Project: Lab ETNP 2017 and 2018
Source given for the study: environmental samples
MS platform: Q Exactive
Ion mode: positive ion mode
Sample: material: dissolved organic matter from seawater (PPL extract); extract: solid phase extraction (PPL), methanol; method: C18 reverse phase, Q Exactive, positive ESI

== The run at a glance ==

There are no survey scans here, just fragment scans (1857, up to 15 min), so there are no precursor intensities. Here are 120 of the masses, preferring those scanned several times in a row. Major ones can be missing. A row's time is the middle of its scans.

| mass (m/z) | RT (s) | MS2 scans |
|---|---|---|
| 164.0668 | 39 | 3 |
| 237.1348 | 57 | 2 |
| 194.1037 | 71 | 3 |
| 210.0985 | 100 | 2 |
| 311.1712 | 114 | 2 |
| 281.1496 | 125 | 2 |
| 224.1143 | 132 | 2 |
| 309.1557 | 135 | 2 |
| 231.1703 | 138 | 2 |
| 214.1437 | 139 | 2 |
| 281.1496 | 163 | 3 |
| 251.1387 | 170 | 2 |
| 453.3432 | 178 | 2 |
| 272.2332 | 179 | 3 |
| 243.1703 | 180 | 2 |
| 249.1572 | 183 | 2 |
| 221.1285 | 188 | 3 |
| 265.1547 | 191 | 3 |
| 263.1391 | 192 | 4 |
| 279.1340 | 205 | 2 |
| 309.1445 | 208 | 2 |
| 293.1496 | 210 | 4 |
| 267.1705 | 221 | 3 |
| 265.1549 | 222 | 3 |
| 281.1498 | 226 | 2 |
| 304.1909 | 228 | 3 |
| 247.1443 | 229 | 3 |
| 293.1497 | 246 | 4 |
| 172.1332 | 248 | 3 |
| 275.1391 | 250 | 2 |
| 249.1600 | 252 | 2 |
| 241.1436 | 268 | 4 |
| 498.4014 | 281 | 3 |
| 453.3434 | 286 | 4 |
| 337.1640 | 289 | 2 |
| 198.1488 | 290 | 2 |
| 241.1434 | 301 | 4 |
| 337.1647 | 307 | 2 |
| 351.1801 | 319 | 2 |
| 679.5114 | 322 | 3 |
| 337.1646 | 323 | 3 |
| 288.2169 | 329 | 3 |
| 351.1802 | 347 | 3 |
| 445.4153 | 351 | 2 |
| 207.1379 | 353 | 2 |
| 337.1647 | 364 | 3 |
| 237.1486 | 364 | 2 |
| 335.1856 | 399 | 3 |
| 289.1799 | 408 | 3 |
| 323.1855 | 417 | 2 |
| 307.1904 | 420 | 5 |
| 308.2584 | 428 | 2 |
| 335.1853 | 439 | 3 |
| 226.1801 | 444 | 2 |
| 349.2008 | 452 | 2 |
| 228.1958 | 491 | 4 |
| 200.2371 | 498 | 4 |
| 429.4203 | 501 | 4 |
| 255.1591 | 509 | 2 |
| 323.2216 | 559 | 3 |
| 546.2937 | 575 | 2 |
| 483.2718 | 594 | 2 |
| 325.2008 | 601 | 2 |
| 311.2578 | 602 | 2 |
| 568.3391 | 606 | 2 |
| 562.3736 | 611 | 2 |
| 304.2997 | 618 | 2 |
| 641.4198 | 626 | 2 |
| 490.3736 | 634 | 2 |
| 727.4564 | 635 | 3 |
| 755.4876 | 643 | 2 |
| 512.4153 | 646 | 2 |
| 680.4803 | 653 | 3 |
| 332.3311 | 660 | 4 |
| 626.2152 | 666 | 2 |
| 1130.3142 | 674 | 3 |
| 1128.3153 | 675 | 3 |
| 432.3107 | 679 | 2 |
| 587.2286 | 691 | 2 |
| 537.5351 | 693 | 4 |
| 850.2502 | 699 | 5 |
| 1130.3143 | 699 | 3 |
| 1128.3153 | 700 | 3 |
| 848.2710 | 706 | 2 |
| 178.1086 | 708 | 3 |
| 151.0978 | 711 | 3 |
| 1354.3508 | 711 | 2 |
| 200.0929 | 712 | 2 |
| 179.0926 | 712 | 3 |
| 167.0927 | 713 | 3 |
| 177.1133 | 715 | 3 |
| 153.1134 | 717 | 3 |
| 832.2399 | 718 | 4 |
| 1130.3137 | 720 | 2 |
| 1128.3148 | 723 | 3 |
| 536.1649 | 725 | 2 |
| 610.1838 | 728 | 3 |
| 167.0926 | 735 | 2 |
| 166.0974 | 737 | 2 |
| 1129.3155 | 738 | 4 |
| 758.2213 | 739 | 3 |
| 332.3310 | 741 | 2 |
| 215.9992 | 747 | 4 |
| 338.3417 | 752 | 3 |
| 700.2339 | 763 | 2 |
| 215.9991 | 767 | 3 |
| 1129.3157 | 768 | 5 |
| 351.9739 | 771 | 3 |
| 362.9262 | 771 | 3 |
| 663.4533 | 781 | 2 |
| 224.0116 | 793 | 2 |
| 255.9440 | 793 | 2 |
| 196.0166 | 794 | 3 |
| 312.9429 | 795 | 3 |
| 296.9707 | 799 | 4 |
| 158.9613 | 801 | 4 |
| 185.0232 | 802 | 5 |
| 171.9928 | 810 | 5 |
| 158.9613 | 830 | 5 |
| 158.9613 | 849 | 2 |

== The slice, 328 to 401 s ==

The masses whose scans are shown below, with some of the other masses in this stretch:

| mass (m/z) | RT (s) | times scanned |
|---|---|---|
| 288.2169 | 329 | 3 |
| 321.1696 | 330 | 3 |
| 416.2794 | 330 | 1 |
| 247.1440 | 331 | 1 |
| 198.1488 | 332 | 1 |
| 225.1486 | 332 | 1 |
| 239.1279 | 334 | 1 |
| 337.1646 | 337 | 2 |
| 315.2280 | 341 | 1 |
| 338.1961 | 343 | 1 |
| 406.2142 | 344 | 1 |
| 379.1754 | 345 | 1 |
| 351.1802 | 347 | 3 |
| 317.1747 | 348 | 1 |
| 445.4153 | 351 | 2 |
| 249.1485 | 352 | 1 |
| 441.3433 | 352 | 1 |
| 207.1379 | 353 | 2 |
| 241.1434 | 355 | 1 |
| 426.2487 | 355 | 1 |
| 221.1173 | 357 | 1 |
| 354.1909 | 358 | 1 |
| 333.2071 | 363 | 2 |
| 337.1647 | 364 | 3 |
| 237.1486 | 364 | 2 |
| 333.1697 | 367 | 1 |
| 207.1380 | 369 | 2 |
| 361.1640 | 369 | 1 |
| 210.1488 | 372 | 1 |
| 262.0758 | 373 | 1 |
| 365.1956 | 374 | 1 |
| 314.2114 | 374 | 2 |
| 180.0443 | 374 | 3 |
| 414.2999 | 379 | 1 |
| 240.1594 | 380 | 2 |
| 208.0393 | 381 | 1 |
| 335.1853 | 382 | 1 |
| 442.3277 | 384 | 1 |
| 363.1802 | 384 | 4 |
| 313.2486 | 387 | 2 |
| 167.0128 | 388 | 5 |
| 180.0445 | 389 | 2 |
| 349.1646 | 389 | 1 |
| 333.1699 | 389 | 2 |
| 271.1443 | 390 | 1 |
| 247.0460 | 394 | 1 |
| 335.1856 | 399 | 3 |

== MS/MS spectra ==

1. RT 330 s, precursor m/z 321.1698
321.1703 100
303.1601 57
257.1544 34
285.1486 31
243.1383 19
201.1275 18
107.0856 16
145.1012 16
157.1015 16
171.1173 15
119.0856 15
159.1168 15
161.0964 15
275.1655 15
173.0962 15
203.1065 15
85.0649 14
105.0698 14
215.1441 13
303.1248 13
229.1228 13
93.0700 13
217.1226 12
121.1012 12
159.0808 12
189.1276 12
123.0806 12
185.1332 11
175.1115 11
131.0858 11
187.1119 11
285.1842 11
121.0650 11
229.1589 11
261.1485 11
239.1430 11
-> Level 3: related to the [M+H]+ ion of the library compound, CC1C(=O)OC2C3=C(CO)C(=O)C=CC3(C)CCC12, with +C3H6O (+58.0419 Da). Formula C18H24O5, [M+H]+. The link is tentative.
Annotated peaks: 93.0700: C7H9+; 105.0698: C8H9+; 107.0856: C8H11+; 119.0856: C9H11+; 121.0650: C8H9O+; 131.0858: C10H11+ (C8H14O5 lost); 145.1012: C11H13+ (C7H12O5 lost); 157.1015: C12H13+ (C6H12O5 lost); 159.0808: C11H11O+ (C7H14O4 lost); 161.0964: C11H13O+ (C7H12O4 lost); 171.1173: C13H15+ (C5H10O5 lost); 173.0962: C12H13O+ (C6H12O4 lost); 175.1115: C12H15O+ (C6H10O4 lost); 187.1119: C13H15O+ (C5H10O4 lost); 189.1276: C13H17O+ (C5H8O4 lost); 201.1275: C14H17O+ (C4H8O4 lost); 203.1065: C13H15O2+ (C5H10O3 lost); 217.1226: C14H17O2+ (C4H8O3 lost); 229.1228: C15H17O2+ (C3H8O3 lost); 229.1589: C16H21O+ (C2H4O4 lost); 239.1430: C17H19O+; 243.1383: C16H19O2+ (C2H6O3 lost); 257.1544: C17H21O2+ (CH2O2 + H2O lost); 261.1485: C16H21O3+ (C2H4O2 lost); 285.1486: C18H21O3+ (2 H2O lost); 303.1601: C18H23O4+ (H2O lost); 321.1703: C18H25O5+ (precursor)

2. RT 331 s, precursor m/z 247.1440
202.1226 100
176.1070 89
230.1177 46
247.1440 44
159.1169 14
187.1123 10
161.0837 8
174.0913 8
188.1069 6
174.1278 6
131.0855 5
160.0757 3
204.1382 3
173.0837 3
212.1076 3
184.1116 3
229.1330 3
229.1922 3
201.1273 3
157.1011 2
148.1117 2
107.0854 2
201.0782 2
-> Composition C14H19N2O2+; not identified further. Confidence 0.99.
Annotated peaks: 131.0855: C10H11+ (C4H8N2O2 lost); 159.1169: C12H15+ (C2H4N2O2 lost); 174.0913: C11H12NO+ (C3H7NO lost); 174.1278: C12H16N+ (C2H3NO2 lost); 176.1070: C11H14NO+ (C3H5NO lost); 187.1123: C13H15O+ (CH4N2O lost); 188.1069: C12H14NO+ (C2H5NO lost); 202.1226: C13H16NO+ (CH3NO lost); 230.1177: C14H16NO2+ (NH3 lost); 247.1440: C14H19N2O2+ (precursor)

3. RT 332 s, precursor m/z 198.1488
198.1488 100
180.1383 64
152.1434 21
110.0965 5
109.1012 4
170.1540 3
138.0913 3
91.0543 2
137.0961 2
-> Composition C11H20NO2+; not identified further. Confidence 1.00.
Annotated peaks: 109.1012: C8H13+ (C3H7NO2 lost); 110.0965: C7H12N+ (C4H8O2 lost); 138.0913: C8H12NO+ (C3H8O lost); 152.1434: C10H18N+ (CH2O2 lost); 170.1540: C10H20NO+ (CO lost); 180.1383: C11H18NO+ (H2O lost); 198.1488: C11H20NO2+ (precursor)

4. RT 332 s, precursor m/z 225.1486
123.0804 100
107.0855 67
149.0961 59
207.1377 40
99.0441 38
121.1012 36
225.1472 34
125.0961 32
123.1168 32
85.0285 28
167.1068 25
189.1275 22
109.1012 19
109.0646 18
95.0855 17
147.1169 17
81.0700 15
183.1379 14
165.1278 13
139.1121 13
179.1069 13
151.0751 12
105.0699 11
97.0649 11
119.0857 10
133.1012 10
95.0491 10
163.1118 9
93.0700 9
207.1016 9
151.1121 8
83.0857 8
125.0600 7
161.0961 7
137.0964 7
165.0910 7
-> Composition C13H21O3+; not identified further. Confidence 1.00.
Annotated peaks: 81.0700: C6H9+ (C7H12O3 lost); 83.0857: C6H11+ (C7H10O3 lost); 85.0285: C4H5O2+ (C9H16O lost); 93.0700: C7H9+ (C6H12O3 lost); 95.0491: C6H7O+ (C7H14O2 lost); 95.0855: C7H11+ (C6H10O3 lost); 97.0649: C6H9O+ (C7H12O2 lost); 99.0441: C5H7O2+ (C8H14O lost); 105.0699: C8H9+ (C5H12O3 lost); 107.0855: C8H11+ (C5H10O3 lost); 109.0646: C7H9O+ (C6H12O2 lost); 109.1012: C8H13+ (C5H8O3 lost); 119.0857: C9H11+ (C4H10O3 lost); 121.1012: C9H13+ (C4H8O3 lost); 123.0804: C8H11O+ (C5H10O2 lost); 123.1168: C9H15+ (C4H6O3 lost); 125.0600: C7H9O2+ (C6H12O lost); 125.0961: C8H13O+ (C5H8O2 lost); 133.1012: C10H13+ (C3H8O3 lost); 137.0964: C9H13O+ (C4H8O2 lost); 139.1121: C9H15O+ (C4H6O2 lost); 147.1169: C11H15+ (C2H6O3 lost); 149.0961: C10H13O+ (C3H8O2 lost); 151.0751: C9H11O2+ (C4H10O lost); 151.1121: C10H15O+ (C3H6O2 lost); 161.0961: C11H13O+; 163.1118: C11H15O+ (C2H6O2 lost); 165.0910: C10H13O2+ (C3H8O lost); 165.1278: C11H17O+ (C2H4O2 lost); 167.1068: C10H15O2+ (C3H6O lost); 179.1069: C11H15O2+ (C2H6O lost); 183.1379: C11H19O2+ (C2H2O lost); 189.1275: C13H17O+ (2 H2O lost); 207.1377: C13H19O2+ (H2O lost); 225.1472: C13H21O3+ (precursor)

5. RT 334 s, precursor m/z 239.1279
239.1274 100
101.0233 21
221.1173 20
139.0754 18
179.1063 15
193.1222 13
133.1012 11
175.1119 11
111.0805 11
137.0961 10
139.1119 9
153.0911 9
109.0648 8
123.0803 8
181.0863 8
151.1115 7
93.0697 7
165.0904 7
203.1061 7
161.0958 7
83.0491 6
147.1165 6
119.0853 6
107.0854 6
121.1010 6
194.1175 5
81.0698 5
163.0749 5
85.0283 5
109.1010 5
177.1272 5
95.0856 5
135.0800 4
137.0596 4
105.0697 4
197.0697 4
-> Ion C13H19O4+, likely [M+H]+ of C13H18O4; structure open. Confidence 0.91.
Annotated peaks: 81.0698: C6H9+ (C7H10O4 lost); 83.0491: C5H7O+ (C8H12O3 lost); 85.0283: C4H5O2+ (C9H14O2 lost); 93.0697: C7H9+ (C6H10O4 lost); 95.0856: C7H11+ (C6H8O4 lost); 101.0233: C4H5O3+ (C9H14O lost); 105.0697: C8H9+ (C5H10O4 lost); 107.0854: C8H11+ (C5H8O4 lost); 109.0648: C7H9O+ (C6H10O3 lost); 109.1010: C8H13+ (C5H6O4 lost); 111.0805: C7H11O+ (C6H8O3 lost); 119.0853: C9H11+ (C4H8O4 lost); 121.1010: C9H13+ (C4H6O4 lost); 123.0803: C8H11O+ (C5H8O3 lost); 133.1012: C10H13+ (C3H6O4 lost); 135.0800: C9H11O+ (C4H8O3 lost); 137.0596: C8H9O2+ (C5H10O2 lost); 137.0961: C9H13O+ (C4H6O3 lost); 139.0754: C8H11O2+ (C5H8O2 lost); 139.1119: C9H15O+ (C4H4O3 lost); 147.1165: C11H15+ (C2H4O4 lost); 151.1115: C10H15O+ (C3H4O3 lost); 153.0911: C9H13O2+ (C4H6O2 lost); 161.0958: C11H13O+ (C2H6O3 lost); 163.0749: C10H11O2+ (C3H8O2 lost); 165.0904: C10H13O2+ (C3H6O2 lost); 175.1119: C12H15O+ (CH2O2 + H2O lost); 177.1272: C12H17O+ (CH2O3 lost); 179.1063: C11H15O2+ (C2H4O2 lost); 181.0863: C10H13O3+ (C3H6O lost); 193.1222: C12H17O2+ (CH2O2 lost); 203.1061: C13H15O2+ (2 H2O lost); 221.1173: C13H17O3+ (H2O lost); 239.1274: C13H19O4+ (precursor)

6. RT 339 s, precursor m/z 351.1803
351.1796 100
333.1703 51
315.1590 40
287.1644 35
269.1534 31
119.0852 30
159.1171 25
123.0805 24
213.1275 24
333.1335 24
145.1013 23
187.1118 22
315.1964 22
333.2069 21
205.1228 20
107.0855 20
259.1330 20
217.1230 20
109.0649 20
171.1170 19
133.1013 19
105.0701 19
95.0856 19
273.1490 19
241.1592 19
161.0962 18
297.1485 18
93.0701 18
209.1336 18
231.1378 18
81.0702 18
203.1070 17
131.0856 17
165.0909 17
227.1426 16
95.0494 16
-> Ion C19H27O6+, likely [M+H]+ of C19H26O6; structure open. Confidence 0.87.
Annotated peaks: 81.0702: C6H9+; 93.0701: C7H9+; 95.0494: C6H7O+; 95.0856: C7H11+; 105.0701: C8H9+; 107.0855: C8H11+; 109.0649: C7H9O+; 119.0852: C9H11+; 123.0805: C8H11O+; 131.0856: C10H11+; 133.1013: C10H13+; 145.1013: C11H13+; 159.1171: C12H15+ (C7H12O6 lost); 161.0962: C11H13O+ (C8H14O5 lost); 165.0909: C10H13O2+ (C9H14O4 lost); 171.1170: C13H15+ (C6H12O6 lost); 187.1118: C13H15O+ (C6H12O5 lost); 203.1070: C13H15O2+ (C6H12O4 lost); 205.1228: C13H17O2+ (C6H10O4 lost); 213.1275: C15H17O+ (C4H10O5 lost); 217.1230: C14H17O2+ (C5H10O4 lost); 227.1426: C16H19O+ (C3H8O5 lost); 231.1378: C15H19O2+ (C4H8O4 lost); 241.1592: C17H21O+ (C2H6O5 lost); 259.1330: C16H19O3+ (C3H8O3 lost); 269.1534: C18H21O2+; 273.1490: C17H21O3+ (C2H6O3 lost); 287.1644: C18H23O3+ (CH2O2 + H2O lost); 297.1485: C19H21O3+ (3 H2O lost); 315.1590: C19H23O4+ (2 H2O lost); 333.1703: C19H25O5+ (H2O lost); 351.1796: C19H27O6+ (precursor)

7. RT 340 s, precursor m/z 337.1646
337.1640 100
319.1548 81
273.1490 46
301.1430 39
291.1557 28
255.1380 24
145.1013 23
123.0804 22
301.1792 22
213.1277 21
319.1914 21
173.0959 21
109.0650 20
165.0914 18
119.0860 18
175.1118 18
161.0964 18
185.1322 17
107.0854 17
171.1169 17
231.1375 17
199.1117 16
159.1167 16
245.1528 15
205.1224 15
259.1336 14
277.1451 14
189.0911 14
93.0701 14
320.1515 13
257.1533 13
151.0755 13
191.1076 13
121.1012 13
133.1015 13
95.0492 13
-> Ion C18H25O6+, likely [M+H]+ of C18H24O6; structure open. Confidence 0.90.
Annotated peaks: 93.0701: C7H9+; 95.0492: C6H7O+; 107.0854: C8H11+; 109.0650: C7H9O+; 119.0860: C9H11+; 121.1012: C9H13+; 123.0804: C8H11O+; 133.1015: C10H13+; 145.1013: C11H13+ (C7H12O6 lost); 151.0755: C9H11O2+ (C9H14O4 lost); 159.1167: C12H15+ (C6H10O6 lost); 161.0964: C11H13O+ (C7H12O5 lost); 165.0914: C10H13O2+ (C8H12O4 lost); 171.1169: C13H15+ (C5H10O6 lost); 173.0959: C12H13O+ (C6H12O5 lost); 175.1118: C12H15O+ (C6H10O5 lost); 185.1322: C14H17+ (C4H8O6 lost); 189.0911: C12H13O2+ (C6H12O4 lost); 191.1076: C12H15O2+ (C6H10O4 lost); 199.1117: C14H15O+ (C4H10O5 lost); 205.1224: C13H17O2+ (C5H8O4 lost); 213.1277: C15H17O+ (C3H8O5 lost); 231.1375: C15H19O2+ (C3H6O4 lost); 245.1528: C16H21O2+ (C2H4O4 lost); 255.1380: C17H19O2+; 257.1533: C17H21O2+ (CH4O4 lost); 259.1336: C16H19O3+ (C2H6O3 lost); 273.1490: C17H21O3+ (CH2O2 + H2O lost); 301.1430: C18H21O4+ (2 H2O lost); 319.1548: C18H23O5+ (H2O lost); 337.1640: C18H25O6+ (precursor)

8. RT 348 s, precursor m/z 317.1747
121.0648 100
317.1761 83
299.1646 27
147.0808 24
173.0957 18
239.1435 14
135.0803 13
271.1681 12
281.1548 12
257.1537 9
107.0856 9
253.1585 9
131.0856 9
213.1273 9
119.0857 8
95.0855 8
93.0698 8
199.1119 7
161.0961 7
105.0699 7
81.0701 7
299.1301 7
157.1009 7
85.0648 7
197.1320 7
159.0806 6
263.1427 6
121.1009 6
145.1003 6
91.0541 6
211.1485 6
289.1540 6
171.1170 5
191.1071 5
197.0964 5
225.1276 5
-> Composition C19H25O4+; not identified further. Confidence 1.00.
Annotated peaks: 81.0701: C6H9+; 85.0648: C5H9O+; 91.0541: C7H7+; 93.0698: C7H9+; 95.0855: C7H11+; 105.0699: C8H9+; 107.0856: C8H11+; 119.0857: C9H11+ (C10H14O4 lost); 121.0648: C8H9O+ (C11H16O3 lost); 121.1009: C9H13+ (C10H12O4 lost); 131.0856: C10H11+ (C9H14O4 lost); 135.0803: C9H11O+ (C10H14O3 lost); 145.1003: C11H13+ (C8H12O4 lost); 147.0808: C10H11O+ (C9H14O3 lost); 157.1009: C12H13+ (C7H12O4 lost); 159.0806: C11H11O+ (C8H14O3 lost); 161.0961: C11H13O+ (C8H12O3 lost); 171.1170: C13H15+ (C6H10O4 lost); 173.0957: C12H13O+ (C7H12O3 lost); 191.1071: C12H15O2+ (C7H10O2 lost); 197.0964: C14H13O+ (C5H12O3 lost); 197.1320: C15H17+ (C4H8O4 lost); 199.1119: C14H15O+ (C5H10O3 lost); 211.1485: C16H19+ (C3H6O4 lost); 213.1273: C15H17O+ (C4H8O3 lost); 225.1276: C16H17O+ (C3H8O3 lost); 239.1435: C17H19O+ (C2H6O3 lost); 253.1585: C18H21O+ (CH2O2 + H2O lost); 257.1537: C17H21O2+ (C2H4O2 lost); 263.1427: C19H19O+ (3 H2O lost); 299.1646: C19H23O3+ (H2O lost); 317.1761: C19H25O4+ (precursor)

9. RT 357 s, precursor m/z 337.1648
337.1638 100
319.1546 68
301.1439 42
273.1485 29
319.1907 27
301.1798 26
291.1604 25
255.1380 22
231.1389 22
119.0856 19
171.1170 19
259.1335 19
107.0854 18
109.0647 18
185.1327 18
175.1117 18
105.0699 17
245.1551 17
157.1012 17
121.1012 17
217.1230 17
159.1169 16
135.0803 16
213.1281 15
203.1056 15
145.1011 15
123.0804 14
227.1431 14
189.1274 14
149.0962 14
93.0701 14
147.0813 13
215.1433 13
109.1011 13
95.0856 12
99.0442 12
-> Composition C18H25O6+; not identified further. Confidence 1.00.
Annotated peaks: 93.0701: C7H9+; 95.0856: C7H11+; 99.0442: C5H7O2+; 105.0699: C8H9+; 107.0854: C8H11+; 109.0647: C7H9O+; 109.1011: C8H13+; 119.0856: C9H11+; 121.1012: C9H13+; 123.0804: C8H11O+; 135.0803: C9H11O+; 145.1011: C11H13+ (C7H12O6 lost); 147.0813: C10H11O+ (C8H14O5 lost); 149.0962: C10H13O+ (C8H12O5 lost); 157.1012: C12H13+ (C6H12O6 lost); 159.1169: C12H15+ (C6H10O6 lost); 171.1170: C13H15+ (C5H10O6 lost); 175.1117: C12H15O+ (C6H10O5 lost); 185.1327: C14H17+ (C4H8O6 lost); 189.1274: C13H17O+ (C5H8O5 lost); 213.1281: C15H17O+ (C3H8O5 lost); 215.1433: C15H19O+ (C3H6O5 lost); 217.1230: C14H17O2+ (C4H8O4 lost); 227.1431: C16H19O+ (C2H6O5 lost); 231.1389: C15H19O2+ (C3H6O4 lost); 255.1380: C17H19O2+; 259.1335: C16H19O3+ (C2H6O3 lost); 273.1485: C17H21O3+ (CH2O2 + H2O lost); 301.1439: C18H21O4+ (2 H2O lost); 319.1546: C18H23O5+ (H2O lost); 337.1638: C18H25O6+ (precursor)

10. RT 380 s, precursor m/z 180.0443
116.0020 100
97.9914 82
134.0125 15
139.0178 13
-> Reads as calcium adduct ion (CaC6H10N3O+). Confidence 0.90.

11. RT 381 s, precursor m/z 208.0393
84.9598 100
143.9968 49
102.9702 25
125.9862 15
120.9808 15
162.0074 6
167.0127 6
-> Reads as calcium adduct ion (CaC7H10N3O2+). Confidence 0.80.

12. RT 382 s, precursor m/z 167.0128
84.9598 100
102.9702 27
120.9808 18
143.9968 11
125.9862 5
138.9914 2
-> Reads as inorganic or metal-containing ion. Confidence 0.80.

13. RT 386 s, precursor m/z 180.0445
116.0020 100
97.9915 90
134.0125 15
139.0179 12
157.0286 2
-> Reads as calcium adduct ion (CaC6H10N3O+). Confidence 0.90.

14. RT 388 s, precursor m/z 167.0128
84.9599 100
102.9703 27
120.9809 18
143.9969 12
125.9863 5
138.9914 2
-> Reads as inorganic or metal-containing ion. Confidence 0.80.

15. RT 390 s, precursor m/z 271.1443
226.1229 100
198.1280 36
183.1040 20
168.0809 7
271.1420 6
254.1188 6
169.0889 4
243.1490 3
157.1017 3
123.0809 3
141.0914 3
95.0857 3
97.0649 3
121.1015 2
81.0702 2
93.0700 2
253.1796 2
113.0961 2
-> Ion C16H19N2O2+, likely [M+H]+ of C16H18N2O2; structure open. Confidence 0.88.
Candidates for C16H18N2O2 [M+H]+, with the chance of each: CC1=CC(C)(C)N2C(=O)C(NC=O)c3cc(C)cc1c32 0.07; CC(=CCc1ccc2c(c1)NC(=O)C2=C(C)C)C(N)=O 0.07; CC1=CC(C)(C)N2C(=O)C(NC=O)c3c(C)ccc1c32 0.07; something else 0.79
Annotated peaks: 168.0809: C12H10N+ (C4H9NO2 lost); 183.1040: C13H13N+•; 198.1280: C14H16N+ (C2H3NO2 lost); 226.1229: C15H16NO+ (CH3NO lost); 271.1420: C16H19N2O2+ (precursor)

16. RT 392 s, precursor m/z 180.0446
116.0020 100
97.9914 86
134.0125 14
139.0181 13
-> Reads as calcium adduct ion (CaC6H10N3O+). Confidence 0.90.

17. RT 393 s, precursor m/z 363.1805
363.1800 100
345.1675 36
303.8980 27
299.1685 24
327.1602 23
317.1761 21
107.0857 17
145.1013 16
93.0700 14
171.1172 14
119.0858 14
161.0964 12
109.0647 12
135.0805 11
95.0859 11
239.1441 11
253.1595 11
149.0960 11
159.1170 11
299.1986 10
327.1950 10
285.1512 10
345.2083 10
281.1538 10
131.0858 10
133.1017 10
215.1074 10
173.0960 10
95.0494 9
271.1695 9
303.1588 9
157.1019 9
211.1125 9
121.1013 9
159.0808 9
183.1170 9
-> Ion C20H27O6+, likely [M+H]+ of C20H26O6; structure open. Confidence 0.91.
Annotated peaks: 93.0700: C7H9+; 95.0494: C6H7O+; 95.0859: C7H11+; 107.0857: C8H11+; 109.0647: C7H9O+; 119.0858: C9H11+; 121.1013: C9H13+; 131.0858: C10H11+; 133.1017: C10H13+; 135.0805: C9H11O+; 145.1013: C11H13+; 149.0960: C10H13O+; 157.1019: C12H13+; 159.0808: C11H11O+; 159.1170: C12H15+; 161.0964: C11H13O+; 171.1172: C13H15+ (C7H12O6 lost); 173.0960: C12H13O+ (C8H14O5 lost); 183.1170: C14H15+ (C6H12O6 lost); 211.1125: C15H15O+ (C5H12O5 lost); 215.1074: C14H15O2+ (C6H12O4 lost); 239.1441: C17H19O+ (C3H8O5 lost); 253.1595: C18H21O+ (C2H6O5 lost); 271.1695: C18H23O2+ (C2H4O4 lost); 281.1538: C19H21O2+; 303.1588: C18H23O4+ (C2H4O2 lost); 363.1800: C20H27O6+ (precursor)

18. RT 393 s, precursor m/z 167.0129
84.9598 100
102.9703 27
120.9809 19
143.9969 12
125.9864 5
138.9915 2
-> Reads as inorganic or metal-containing ion. Confidence 0.80.

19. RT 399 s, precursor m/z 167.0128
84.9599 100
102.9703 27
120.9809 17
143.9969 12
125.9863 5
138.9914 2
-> Reads as inorganic or metal-containing ion. Confidence 0.80.

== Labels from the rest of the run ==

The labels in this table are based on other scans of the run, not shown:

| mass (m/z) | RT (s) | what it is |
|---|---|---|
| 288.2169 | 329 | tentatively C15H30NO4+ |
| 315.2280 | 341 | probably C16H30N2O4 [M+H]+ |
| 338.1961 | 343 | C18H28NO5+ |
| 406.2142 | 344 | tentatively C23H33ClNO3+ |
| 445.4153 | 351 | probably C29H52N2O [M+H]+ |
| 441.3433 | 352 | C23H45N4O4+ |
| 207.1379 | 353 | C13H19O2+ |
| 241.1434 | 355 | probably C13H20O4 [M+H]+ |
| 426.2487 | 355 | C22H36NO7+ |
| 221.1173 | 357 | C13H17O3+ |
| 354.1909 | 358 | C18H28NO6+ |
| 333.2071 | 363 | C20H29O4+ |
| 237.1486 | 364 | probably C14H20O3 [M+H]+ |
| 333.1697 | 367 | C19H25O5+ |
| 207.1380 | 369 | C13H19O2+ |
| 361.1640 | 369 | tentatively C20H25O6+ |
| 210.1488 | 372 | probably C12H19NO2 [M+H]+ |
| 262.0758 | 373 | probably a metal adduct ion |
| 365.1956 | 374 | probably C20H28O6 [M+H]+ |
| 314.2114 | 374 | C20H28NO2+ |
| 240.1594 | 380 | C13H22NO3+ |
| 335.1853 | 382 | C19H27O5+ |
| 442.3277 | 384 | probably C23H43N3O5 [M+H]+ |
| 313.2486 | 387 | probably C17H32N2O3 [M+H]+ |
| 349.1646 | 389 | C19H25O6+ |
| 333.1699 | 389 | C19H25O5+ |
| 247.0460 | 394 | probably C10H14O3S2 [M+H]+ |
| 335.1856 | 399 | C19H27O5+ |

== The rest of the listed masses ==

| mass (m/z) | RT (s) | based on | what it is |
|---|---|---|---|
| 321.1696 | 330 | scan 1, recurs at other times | probably C18H24O5 [M+H]+ (perhaps background, or a peak's tail) |
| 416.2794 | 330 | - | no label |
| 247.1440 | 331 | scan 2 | C14H19N2O2+ |
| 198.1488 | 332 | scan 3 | C11H20NO2+ |
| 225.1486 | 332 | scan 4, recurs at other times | C13H21O3+ (perhaps background, or a peak's tail) |
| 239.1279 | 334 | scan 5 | probably C13H18O4 [M+H]+ |
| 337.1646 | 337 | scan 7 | probably C18H24O6 [M+H]+ |
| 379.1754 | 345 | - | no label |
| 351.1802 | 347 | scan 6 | probably C19H26O6 [M+H]+ |
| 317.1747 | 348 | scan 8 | C19H25O4+ |
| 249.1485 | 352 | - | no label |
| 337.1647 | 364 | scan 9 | C18H25O6+ |
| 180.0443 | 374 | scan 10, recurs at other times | probably a calcium adduct ion (perhaps background, or a peak's tail) |
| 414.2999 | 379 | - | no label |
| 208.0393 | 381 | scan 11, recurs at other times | probably a calcium adduct ion (perhaps background, or a peak's tail) |
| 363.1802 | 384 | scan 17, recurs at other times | probably C20H26O6 [M+H]+ (perhaps background, or a peak's tail) |
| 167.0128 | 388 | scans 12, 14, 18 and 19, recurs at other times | probably an inorganic or metal-containing ion (perhaps background, or a peak's tail) |
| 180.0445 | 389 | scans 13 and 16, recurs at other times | probably a calcium adduct ion (perhaps background, or a peak's tail) |
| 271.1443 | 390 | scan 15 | probably C16H18N2O2 [M+H]+ |